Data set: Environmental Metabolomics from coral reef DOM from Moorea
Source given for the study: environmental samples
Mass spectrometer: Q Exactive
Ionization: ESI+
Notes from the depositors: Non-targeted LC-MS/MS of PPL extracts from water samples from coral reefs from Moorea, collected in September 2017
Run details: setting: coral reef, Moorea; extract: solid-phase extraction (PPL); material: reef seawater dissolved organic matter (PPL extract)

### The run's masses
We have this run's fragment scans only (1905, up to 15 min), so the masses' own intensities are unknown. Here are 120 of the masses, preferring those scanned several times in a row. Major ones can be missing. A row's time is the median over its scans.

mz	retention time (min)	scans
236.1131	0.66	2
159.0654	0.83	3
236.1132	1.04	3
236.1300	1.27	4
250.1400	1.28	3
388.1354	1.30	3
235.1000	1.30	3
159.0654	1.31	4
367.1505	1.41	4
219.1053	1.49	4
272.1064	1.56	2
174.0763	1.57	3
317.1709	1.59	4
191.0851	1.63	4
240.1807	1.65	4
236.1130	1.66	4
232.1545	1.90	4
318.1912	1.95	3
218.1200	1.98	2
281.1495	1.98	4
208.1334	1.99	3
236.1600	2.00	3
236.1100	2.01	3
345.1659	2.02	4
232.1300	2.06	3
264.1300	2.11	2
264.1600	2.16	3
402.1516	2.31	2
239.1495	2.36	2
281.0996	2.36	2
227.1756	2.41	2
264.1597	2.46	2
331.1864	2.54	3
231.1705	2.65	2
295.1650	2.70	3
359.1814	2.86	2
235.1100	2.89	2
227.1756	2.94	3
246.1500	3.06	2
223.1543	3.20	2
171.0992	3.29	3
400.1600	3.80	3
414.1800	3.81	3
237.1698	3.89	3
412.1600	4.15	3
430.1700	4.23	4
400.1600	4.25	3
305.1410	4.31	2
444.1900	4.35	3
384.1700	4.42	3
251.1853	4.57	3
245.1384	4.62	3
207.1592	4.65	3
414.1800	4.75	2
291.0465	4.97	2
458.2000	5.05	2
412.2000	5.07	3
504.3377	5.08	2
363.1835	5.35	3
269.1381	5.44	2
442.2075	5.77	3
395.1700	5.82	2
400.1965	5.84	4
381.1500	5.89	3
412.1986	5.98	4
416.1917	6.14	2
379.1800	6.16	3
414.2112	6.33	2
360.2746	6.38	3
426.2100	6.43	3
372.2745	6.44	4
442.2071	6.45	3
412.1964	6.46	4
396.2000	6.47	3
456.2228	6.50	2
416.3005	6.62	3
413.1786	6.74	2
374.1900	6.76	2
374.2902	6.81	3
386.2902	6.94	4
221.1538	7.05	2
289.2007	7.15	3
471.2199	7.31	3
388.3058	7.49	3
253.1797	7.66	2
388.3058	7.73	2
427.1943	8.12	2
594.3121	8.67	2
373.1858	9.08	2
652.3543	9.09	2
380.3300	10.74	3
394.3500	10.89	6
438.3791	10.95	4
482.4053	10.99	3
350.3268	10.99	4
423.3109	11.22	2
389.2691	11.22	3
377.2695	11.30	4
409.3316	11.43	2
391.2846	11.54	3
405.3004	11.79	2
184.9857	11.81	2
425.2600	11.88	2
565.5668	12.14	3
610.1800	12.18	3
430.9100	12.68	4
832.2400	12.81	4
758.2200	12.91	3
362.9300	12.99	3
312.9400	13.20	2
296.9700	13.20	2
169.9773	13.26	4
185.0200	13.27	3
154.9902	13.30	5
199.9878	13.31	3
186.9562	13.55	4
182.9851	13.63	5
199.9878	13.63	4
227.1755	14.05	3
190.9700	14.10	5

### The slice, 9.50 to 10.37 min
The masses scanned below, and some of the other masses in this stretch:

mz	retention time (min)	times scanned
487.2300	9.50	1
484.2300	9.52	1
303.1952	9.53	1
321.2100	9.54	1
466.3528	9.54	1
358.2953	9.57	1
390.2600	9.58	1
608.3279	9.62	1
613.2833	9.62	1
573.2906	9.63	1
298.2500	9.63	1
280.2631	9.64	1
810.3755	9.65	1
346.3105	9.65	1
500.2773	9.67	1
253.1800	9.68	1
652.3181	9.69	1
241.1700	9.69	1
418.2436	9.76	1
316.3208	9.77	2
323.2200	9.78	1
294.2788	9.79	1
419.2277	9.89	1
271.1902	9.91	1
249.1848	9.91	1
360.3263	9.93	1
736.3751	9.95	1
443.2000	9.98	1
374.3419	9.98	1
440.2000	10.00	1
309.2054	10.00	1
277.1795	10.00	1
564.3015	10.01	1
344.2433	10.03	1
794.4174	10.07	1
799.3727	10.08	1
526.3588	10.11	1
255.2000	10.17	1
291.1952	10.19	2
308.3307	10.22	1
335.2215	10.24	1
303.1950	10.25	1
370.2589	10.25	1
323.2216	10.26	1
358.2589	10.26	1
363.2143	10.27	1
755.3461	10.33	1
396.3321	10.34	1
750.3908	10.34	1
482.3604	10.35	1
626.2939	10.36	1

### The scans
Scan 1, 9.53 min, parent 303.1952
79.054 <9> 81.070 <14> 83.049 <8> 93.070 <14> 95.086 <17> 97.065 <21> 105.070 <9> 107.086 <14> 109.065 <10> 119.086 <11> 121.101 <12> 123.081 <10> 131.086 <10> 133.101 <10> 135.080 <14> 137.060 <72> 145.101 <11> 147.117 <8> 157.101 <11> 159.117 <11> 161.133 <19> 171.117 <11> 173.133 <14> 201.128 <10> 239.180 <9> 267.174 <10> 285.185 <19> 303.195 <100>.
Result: Ion formula C19H27O3+; adduct and structure open. Estimated probability 1.00. Likely class: Steroids and steroid derivatives.
Peaks:
303.195 = precursor
285.185 = C19H25O2+
267.174 = C19H23O+
239.180 = C18H23+
201.128 = C14H17O+
173.133 = C13H17+
171.117 = C13H15+
161.133 = C12H17+
159.117 = C12H15+
157.101 = C12H13+
147.117 = C11H15+
145.101 = C11H13+
137.060 = C8H9O2+
135.080 = C9H11O+
133.101 = C10H13+
131.086 = C10H11+
123.081 = C8H11O+
121.101 = C9H13+
119.086 = C9H11+
109.065 = C7H9O+
107.086 = C8H11+
105.070 = C8H9+
97.065 = C6H9O+
95.086 = C7H11+
93.070 = C7H9+
83.049 = C5H7O+
81.070 = C6H9+
79.054 = C6H7+

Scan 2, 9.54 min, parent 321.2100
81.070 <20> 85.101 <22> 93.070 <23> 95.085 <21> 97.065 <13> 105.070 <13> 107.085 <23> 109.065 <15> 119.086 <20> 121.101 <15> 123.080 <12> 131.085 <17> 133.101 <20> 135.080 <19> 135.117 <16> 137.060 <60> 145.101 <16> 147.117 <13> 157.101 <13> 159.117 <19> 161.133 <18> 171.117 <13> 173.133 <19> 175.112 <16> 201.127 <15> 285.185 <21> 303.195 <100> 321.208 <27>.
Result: By mass alone: 173.133 C13H17+, 171.117 C13H15+, 161.133 C12H17+, 159.117 C12H15+, 157.101 C12H13+, 147.117 C11H15+, 145.101 C11H13+, 135.117 C10H15+, 133.101 C10H13+, 131.085 C10H11+, 121.101 C9H13+, 119.086 C9H11+, 109.065 C7H9O+, 107.085 C8H11+, 105.070 C8H9+, 97.065 C6H9O+, 95.085 C7H11+, 93.070 C7H9+, 85.101 C6H13+, 81.070 C6H9+. Formula: undetermined. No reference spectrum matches.

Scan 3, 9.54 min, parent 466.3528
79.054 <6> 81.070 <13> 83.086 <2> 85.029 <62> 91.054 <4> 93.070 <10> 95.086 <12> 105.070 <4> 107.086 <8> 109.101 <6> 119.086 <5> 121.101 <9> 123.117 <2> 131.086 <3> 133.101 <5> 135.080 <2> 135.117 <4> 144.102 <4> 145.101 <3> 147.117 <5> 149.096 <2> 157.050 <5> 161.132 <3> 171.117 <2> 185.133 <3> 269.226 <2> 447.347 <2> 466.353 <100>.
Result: [M+H]+ of CAR 20:3;O, C27H47NO5 (rule-based lipid annotation). The places of the oxygens and of any double bond are not determined.
Peaks:
466.353 = precursor
185.133 = C14H17+
171.117 = C13H15+
161.132 = C12H17+
157.050 = C7H9O4+
147.117 = C11H15+
145.101 = C11H13+
144.102 = C7H14NO2+
135.117 = C10H15+
133.101 = C10H13+
131.086 = C10H11+
121.101 = C9H13+
119.086 = C9H11+
109.101 = C8H13+
107.086 = C8H11+
105.070 = C8H9+
95.086 = C7H11+
93.070 = C7H9+
91.054 = C7H7+
85.029 = C4H5O2+
81.070 = C6H9+
79.054 = C6H7+

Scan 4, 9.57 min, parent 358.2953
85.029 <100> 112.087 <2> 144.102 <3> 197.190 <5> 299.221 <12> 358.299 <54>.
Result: Lipid: CAR 13:0 (C20H39NO4, [M+H]+). Branching and the place of the chain on the backbone are not determined.
Peaks:
358.299 = precursor
299.221 = C17H31O4+
197.190 = C13H25O+
85.029 = C4H5O2+

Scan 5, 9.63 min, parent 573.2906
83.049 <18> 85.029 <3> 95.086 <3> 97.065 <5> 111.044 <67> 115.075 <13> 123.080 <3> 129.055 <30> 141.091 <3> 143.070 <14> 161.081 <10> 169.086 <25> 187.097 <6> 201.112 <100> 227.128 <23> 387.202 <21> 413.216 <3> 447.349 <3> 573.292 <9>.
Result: Tentative composition C28H45O12+. Another ion of the same compound would help confirm this. Estimated probability 0.79.
Peaks:
573.292 = precursor
387.202 = C19H31O8+
227.128 = C12H19O4+
201.112 = C10H17O4+
187.097 = C9H15O4+
169.086 = C9H13O3+
161.081 = C7H13O4+
143.070 = C7H11O3+
129.055 = C6H9O3+
115.075 = C6H11O2+
111.044 = C6H7O2+
97.065 = C6H9O+
83.049 = C5H7O+

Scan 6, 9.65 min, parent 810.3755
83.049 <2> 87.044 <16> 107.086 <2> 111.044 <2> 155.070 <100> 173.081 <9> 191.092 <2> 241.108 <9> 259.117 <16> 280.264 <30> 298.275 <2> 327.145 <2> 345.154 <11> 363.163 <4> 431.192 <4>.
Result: Ion formula C36H60NO19+; adduct and structure open. Estimated probability 0.96.
Peaks:
345.154 = C16H25O8+
280.264 = C18H34NO+
259.117 = C12H19O6+
241.108 = C12H17O5+
173.081 = C8H13O4+
155.070 = C8H11O3+
87.044 = C4H7O2+

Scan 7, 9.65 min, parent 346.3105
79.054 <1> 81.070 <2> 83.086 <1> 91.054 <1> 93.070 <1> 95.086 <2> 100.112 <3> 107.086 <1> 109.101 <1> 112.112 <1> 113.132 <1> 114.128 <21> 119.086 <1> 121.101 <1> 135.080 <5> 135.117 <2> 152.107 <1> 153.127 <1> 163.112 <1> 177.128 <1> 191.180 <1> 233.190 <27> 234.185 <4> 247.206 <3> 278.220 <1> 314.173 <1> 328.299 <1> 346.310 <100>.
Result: Likely formula C23H39NO ([M+H]+, ion C23H40NO+). Estimated probability 0.72.
Peaks:
346.310 = precursor
328.299 = C23H38N+
247.206 = C17H27O+
234.185 = C15H24NO+
233.190 = C16H25O+
163.112 = C11H15O+
135.117 = C10H15+
135.080 = C9H11O+
114.128 = C7H16N+
113.132 = C8H17+
107.086 = C8H11+
100.112 = C6H14N+
95.086 = C7H11+
93.070 = C7H9+
83.086 = C6H11+
81.070 = C6H9+

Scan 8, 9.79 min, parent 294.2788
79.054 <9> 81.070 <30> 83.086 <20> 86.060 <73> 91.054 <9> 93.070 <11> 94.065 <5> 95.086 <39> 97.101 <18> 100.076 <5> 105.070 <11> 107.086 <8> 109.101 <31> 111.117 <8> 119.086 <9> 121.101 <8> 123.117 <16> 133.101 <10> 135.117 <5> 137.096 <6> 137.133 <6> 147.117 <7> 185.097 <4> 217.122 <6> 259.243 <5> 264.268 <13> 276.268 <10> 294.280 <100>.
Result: Ion formula C19H36NO+; adduct and structure open. Estimated probability 0.99.
Peaks:
294.280 = precursor
276.268 = C19H34N+
264.268 = C18H34N+
259.243 = C19H31+
147.117 = C11H15+
137.133 = C10H17+
137.096 = C9H13O+
135.117 = C10H15+
133.101 = C10H13+
123.117 = C9H15+
121.101 = C9H13+
119.086 = C9H11+
111.117 = C8H15+
109.101 = C8H13+
107.086 = C8H11+
105.070 = C8H9+
100.076 = C5H10NO+
97.101 = C7H13+
95.086 = C7H11+
94.065 = C6H8N+
93.070 = C7H9+
91.054 = C7H7+
86.060 = C4H8NO+
83.086 = C6H11+
81.070 = C6H9+
79.054 = C6H7+

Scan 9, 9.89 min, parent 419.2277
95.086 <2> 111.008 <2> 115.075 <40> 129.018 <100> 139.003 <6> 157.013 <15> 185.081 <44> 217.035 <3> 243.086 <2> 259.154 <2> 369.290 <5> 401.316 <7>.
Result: Likely formula C20H34O9 ([M+H]+, ion C20H35O9+). Estimated probability 0.97. Likely class: Carboxylic acids and derivatives.
Peaks:
185.081 = C9H13O4+
157.013 = C6H5O5+
129.018 = C5H5O4+
115.075 = C6H11O2+
Possible structures for C20H34O9 [M+H]+ (probability):
CCCCOC(=O)COC(=O)CC(O)(CC(=O)OCCCC)C(=O)OCCCC, p=0.09
CCCCOC(=O)COC(=O)C(O)(CC(=O)OCCCC)CC(=O)OCCCC, p=0.07
something else, p=0.84

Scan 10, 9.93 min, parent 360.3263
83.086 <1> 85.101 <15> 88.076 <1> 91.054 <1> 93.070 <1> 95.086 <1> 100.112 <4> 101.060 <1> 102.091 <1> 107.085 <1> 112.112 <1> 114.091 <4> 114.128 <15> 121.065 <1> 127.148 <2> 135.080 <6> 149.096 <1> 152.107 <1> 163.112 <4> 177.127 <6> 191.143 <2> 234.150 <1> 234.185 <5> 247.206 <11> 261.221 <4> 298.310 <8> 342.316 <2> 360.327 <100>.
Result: Likely formula C24H41NO ([M+H]+, ion C24H42NO+). Estimated probability 0.71.
Peaks:
360.327 = precursor
342.316 = C24H40N+
261.221 = C18H29O+
247.206 = C17H27O+
234.185 = C15H24NO+
191.143 = C13H19O+
177.127 = C12H17O+
163.112 = C11H15O+
152.107 = C9H14NO+
149.096 = C10H13O+
135.080 = C9H11O+
127.148 = C9H19+
121.065 = C8H9O+
114.128 = C7H16N+
114.091 = C6H12NO+
112.112 = C7H14N+
102.091 = C5H12NO+
100.112 = C6H14N+
95.086 = C7H11+
91.054 = C7H7+
88.076 = C4H10NO+
85.101 = C6H13+
83.086 = C6H11+

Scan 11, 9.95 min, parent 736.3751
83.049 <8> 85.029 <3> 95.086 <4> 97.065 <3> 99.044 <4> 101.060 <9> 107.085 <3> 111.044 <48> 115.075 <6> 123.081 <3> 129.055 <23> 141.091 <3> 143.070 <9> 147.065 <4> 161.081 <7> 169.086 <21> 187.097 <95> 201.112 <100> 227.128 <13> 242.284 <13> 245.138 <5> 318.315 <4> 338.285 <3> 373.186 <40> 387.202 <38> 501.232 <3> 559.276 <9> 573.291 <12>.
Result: Likely formula C34H54O16 ([M+NH4]+, ion C34H58NO16+). Estimated probability 0.93. Likely class: Carboxylic acids and derivatives.
Peaks:
573.291 = C28H45O12+
559.276 = C27H43O12+
387.202 = C19H31O8+
373.186 = C18H29O8+
245.138 = C12H21O5+
242.284 = C16H36N+
227.128 = C12H19O4+
201.112 = C10H17O4+
187.097 = C9H15O4+
169.086 = C9H13O3+
161.081 = C7H13O4+
147.065 = C6H11O4+
143.070 = C7H11O3+
129.055 = C6H9O3+
115.075 = C6H11O2+
111.044 = C6H7O2+
101.060 = C5H9O2+
83.049 = C5H7O+

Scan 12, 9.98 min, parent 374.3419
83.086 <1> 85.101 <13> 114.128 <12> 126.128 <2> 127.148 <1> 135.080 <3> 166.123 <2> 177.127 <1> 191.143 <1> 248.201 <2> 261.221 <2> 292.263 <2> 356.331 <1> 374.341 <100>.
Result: Likely formula C25H43NO ([M+H]+, ion C25H44NO+). Estimated probability 0.94. Likely class: Benzene and substituted derivatives.
Peaks:
374.341 = precursor
356.331 = C25H42N+
292.263 = C19H34NO+
261.221 = C18H29O+
248.201 = C16H26NO+
191.143 = C13H19O+
177.127 = C12H17O+
166.123 = C10H16NO+
135.080 = C9H11O+
127.148 = C9H19+
126.128 = C8H16N+
114.128 = C7H16N+
85.101 = C6H13+
83.086 = C6H11+

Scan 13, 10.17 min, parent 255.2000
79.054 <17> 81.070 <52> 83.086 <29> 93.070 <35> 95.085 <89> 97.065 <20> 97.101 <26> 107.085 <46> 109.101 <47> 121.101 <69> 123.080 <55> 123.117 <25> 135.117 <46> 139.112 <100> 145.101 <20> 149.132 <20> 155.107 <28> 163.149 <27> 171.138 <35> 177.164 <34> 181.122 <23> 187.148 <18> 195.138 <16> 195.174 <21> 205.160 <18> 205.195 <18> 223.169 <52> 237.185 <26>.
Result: Formula: undetermined. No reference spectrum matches.

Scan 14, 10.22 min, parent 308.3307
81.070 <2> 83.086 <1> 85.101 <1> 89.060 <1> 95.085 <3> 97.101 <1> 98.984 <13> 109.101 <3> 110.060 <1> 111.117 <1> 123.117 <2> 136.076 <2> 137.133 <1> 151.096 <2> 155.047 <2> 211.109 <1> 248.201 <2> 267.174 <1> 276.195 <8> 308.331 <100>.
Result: By mass alone: 137.133 C10H17+, 123.117 C9H15+, 109.101 C8H13+, 97.101 C7H13+, 95.085 C7H11+, 89.060 C4H9O2+, 85.101 C6H13+, 83.086 C6H11+, 81.070 C6H9+. Formula: undetermined. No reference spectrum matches.

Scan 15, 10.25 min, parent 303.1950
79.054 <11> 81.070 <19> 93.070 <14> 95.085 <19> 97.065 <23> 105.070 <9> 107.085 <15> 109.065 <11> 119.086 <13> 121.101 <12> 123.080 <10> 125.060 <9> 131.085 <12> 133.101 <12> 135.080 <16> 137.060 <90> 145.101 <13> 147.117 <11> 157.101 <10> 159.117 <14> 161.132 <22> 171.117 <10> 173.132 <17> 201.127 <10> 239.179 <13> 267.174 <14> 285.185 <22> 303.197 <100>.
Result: Level 3: related to the [M+H]+ ion of nandrolone, CC12CCC3C4=C(CCC3C1CCC2O)CC(=O)CC4, with +CO (+27.9949 Da). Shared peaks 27, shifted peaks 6. Ion C19H27O3+, neutral C19H26O3. The scaffold is a hypothesis.
Peaks:
303.197 = precursor
285.185 = C19H25O2+
267.174 = C19H23O+
239.179 = C18H23+
201.127 = C14H17O+
171.117 = C13H15+
161.132 = C12H17+
159.117 = C12H15+
157.101 = C12H13+
147.117 = C11H15+
145.101 = C11H13+
137.060 = C8H9O2+
135.080 = C9H11O+
133.101 = C10H13+
131.085 = C10H11+
125.060 = C7H9O2+
123.080 = C8H11O+
121.101 = C9H13+
119.086 = C9H11+
109.065 = C7H9O+
107.085 = C8H11+
105.070 = C8H9+
97.065 = C6H9O+
95.085 = C7H11+
93.070 = C7H9+
81.070 = C6H9+
79.054 = C6H7+

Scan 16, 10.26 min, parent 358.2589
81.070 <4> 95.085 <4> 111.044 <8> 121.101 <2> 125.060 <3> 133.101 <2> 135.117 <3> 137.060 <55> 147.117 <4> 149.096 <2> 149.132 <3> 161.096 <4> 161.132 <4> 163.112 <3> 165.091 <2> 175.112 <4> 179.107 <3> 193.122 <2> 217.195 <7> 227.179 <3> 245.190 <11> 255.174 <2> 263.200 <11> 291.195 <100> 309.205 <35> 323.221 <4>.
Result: Ion formula C19H36NO5+; adduct and structure open. Estimated probability 1.00.
Peaks:
309.205 = C18H29O4+
291.195 = C18H27O3+
263.200 = C17H27O2+
245.190 = C17H25O+
217.195 = C16H25+
147.117 = C11H15+
137.060 = C8H9O2+
111.044 = C6H7O2+
95.085 = C7H11+
81.070 = C6H9+

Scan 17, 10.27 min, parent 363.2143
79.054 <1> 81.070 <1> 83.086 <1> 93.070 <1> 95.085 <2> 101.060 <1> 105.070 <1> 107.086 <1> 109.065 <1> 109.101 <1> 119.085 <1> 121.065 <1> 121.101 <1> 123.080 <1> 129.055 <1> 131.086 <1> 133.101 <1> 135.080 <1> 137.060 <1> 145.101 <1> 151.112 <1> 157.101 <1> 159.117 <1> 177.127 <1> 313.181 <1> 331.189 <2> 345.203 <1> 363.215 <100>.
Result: Likely formula C19H32O5 ([M+Na]+, ion C19H32NaO5+). Another ion of the same compound would help confirm this. Estimated probability 0.73.
Peaks:
363.215 = precursor
345.203 = C19H30NaO4+
331.189 = C18H28NaO4+
177.127 = C12H17O+
159.117 = C12H15+
157.101 = C12H13+
151.112 = C10H15O+
145.101 = C11H13+
137.060 = C8H9O2+
135.080 = C9H11O+
133.101 = C10H13+
131.086 = C10H11+
129.055 = C6H9O3+
123.080 = C8H11O+
121.101 = C9H13+
121.065 = C8H9O+
119.085 = C9H11+
109.101 = C8H13+
109.065 = C7H9O+
107.086 = C8H11+
105.070 = C8H9+
101.060 = C5H9O2+
95.085 = C7H11+
93.070 = C7H9+
83.086 = C6H11+
81.070 = C6H9+
79.054 = C6H7+

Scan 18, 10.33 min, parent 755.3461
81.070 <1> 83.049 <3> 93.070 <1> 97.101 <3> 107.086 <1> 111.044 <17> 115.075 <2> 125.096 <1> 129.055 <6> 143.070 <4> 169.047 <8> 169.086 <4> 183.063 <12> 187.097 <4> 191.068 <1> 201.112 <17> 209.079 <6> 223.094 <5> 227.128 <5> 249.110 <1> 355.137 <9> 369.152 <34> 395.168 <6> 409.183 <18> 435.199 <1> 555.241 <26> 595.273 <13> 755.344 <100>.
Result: Likely formula C35H56O16 ([M+Na]+, ion C35H56NaO16+). Estimated probability 0.91.
Peaks:
755.344 = precursor
555.241 = C25H40NaO12+
409.183 = C19H30NaO8+
395.168 = C18H28NaO8+
369.152 = C16H26NaO8+
355.137 = C15H24NaO8+
227.128 = C12H19O4+
223.094 = C10H16NaO4+
209.079 = C9H14NaO4+
201.112 = C10H17O4+
191.068 = C9H12NaO3+
187.097 = C9H15O4+
183.063 = C7H12NaO4+
169.086 = C9H13O3+
169.047 = C6H10NaO4+
143.070 = C7H11O3+
129.055 = C6H9O3+
115.075 = C6H11O2+
111.044 = C6H7O2+
97.101 = C7H13+
83.049 = C5H7O+
81.070 = C6H9+

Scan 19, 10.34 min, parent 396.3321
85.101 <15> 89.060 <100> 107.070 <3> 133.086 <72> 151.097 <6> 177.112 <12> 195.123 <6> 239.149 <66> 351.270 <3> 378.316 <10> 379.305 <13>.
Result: Likely formula C20H42O6 ([M+NH4]+, ion C20H46NO6+). Estimated probability 0.95.
Peaks:
379.305 = C20H43O6+
239.149 = C10H23O6+
195.123 = C8H19O5+
177.112 = C8H17O4+
151.097 = C6H15O4+
133.086 = C6H13O3+
89.060 = C4H9O2+
85.101 = C6H13+
Possible structures for C20H42O6 [M+NH4]+ (probability):
2-[2-[2-[2-(2-decoxyethoxy)ethoxy]ethoxy]ethoxy]ethanol, CCCCCCCCCCOCCOCCOCCOCCOCCO, p=0.52
CCCCC(C)CCCCOCCOCCOCCOCCOCCO, p=0.06
CCCCCCC(C)CCOCCOCCOCCOCCOCCO, p=0.05
CC(C)CCCCCCCOCCOCCOCCOCCOCCO, p=0.04
CCCCCC(C)CCCOCCOCCOCCOCCOCCO, p=0.04
something else, p=0.29

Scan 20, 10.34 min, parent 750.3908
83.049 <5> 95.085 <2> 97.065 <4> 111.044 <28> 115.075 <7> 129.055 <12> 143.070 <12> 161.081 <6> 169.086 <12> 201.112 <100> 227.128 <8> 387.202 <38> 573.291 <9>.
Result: Elutes with scan 18, and the two masses fit one molecule, C35H56O16, as [M+Na]+ there and [M+NH4]+ here. That would make the ion C35H60NO16+.
Peaks:
573.291 = C28H45O12+
387.202 = C19H31O8+
227.128 = C12H19O4+
201.112 = C10H17O4+
169.086 = C9H13O3+
161.081 = C7H13O4+
143.070 = C7H11O3+
129.055 = C6H9O3+
115.075 = C6H11O2+
111.044 = C6H7O2+
83.049 = C5H7O+

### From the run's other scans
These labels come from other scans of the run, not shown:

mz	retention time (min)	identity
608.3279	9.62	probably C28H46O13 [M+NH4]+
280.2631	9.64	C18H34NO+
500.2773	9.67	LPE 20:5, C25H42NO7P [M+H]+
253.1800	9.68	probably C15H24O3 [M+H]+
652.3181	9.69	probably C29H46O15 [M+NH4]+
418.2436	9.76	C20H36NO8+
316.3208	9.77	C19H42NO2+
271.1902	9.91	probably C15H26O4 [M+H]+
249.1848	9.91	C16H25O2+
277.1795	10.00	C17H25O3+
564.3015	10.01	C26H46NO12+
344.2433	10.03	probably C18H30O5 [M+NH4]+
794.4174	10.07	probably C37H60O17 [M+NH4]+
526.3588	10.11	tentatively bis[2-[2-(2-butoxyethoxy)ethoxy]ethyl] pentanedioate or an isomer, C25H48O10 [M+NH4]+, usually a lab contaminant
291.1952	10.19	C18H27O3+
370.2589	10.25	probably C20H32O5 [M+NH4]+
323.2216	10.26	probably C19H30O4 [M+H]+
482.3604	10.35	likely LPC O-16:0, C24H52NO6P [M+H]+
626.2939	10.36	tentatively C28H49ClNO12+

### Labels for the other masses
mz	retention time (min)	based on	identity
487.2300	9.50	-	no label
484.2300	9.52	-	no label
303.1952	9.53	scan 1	C19H27O3+
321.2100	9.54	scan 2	no label
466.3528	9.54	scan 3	CAR 20:3;O, C27H47NO5 [M+H]+
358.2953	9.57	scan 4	CAR 13:0, C20H39NO4 [M+H]+
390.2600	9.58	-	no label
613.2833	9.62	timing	probably [M+Na]+ of the molecule that gives 608.3279 (C28H46O13)
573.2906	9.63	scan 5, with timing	probably [M+H-H2O]+ of the molecule that gives 608.3279 (C28H46O13)
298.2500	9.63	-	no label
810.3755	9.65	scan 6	C36H60NO19+
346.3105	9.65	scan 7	probably C23H39NO [M+H]+
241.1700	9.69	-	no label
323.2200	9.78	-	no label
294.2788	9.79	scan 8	C19H36NO+
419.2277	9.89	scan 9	probably C20H34O9 [M+H]+
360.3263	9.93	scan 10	probably C24H41NO [M+H]+
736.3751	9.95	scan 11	probably C34H54O16 [M+NH4]+
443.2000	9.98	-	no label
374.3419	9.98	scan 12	probably C25H43NO [M+H]+
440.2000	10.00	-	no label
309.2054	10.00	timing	probably [M+H-H2O]+ of the molecule that gives 344.2433 (C18H30O5)
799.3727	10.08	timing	probably [M+Na]+ of the molecule that gives 794.4174 (C37H60O17)
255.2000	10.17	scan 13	no label
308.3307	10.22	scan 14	no label
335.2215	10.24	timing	probably [M+H-H2O]+ of the molecule that gives 370.2589 (C20H32O5)
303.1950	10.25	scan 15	probably C19H26O3 [M+H]+
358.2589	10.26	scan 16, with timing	probably [M+NH4]+ of the molecule that gives 363.2143 (C19H32O5)
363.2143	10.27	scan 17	probably C19H32O5 [M+Na]+
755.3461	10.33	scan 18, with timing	probably [M+Na]+ of the molecule that gives 750.3908 (C35H56O16)
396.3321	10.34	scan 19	probably C20H42O6 [M+NH4]+
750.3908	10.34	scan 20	probably C35H56O16 [M+NH4]+

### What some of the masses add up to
- At 9.62 min, 3 masses probably come from one molecule, C28H46O13: 608.3279 [M+NH4]+, 613.2833 [M+Na]+ and 573.2906 [M+H-H2O]+.
- At 10.03 min, 2 masses probably come from one molecule, C18H30O5: 344.2433 [M+NH4]+ and 309.2054 [M+H-H2O]+.
- At 10.07 min, 2 masses probably come from one molecule, C37H60O17: 794.4174 [M+NH4]+ and 799.3727 [M+Na]+.
- At 10.25 min, 2 masses probably come from one molecule, C20H32O5: 370.2589 [M+NH4]+ and 335.2215 [M+H-H2O]+.
- At 10.27 min, 2 masses probably come from one molecule, C19H32O5: 363.2143 [M+Na]+ and 358.2589 [M+NH4]+.
- At 10.34 min, 2 masses probably come from one molecule, C35H56O16: 750.3908 [M+NH4]+ and 755.3461 [M+Na]+.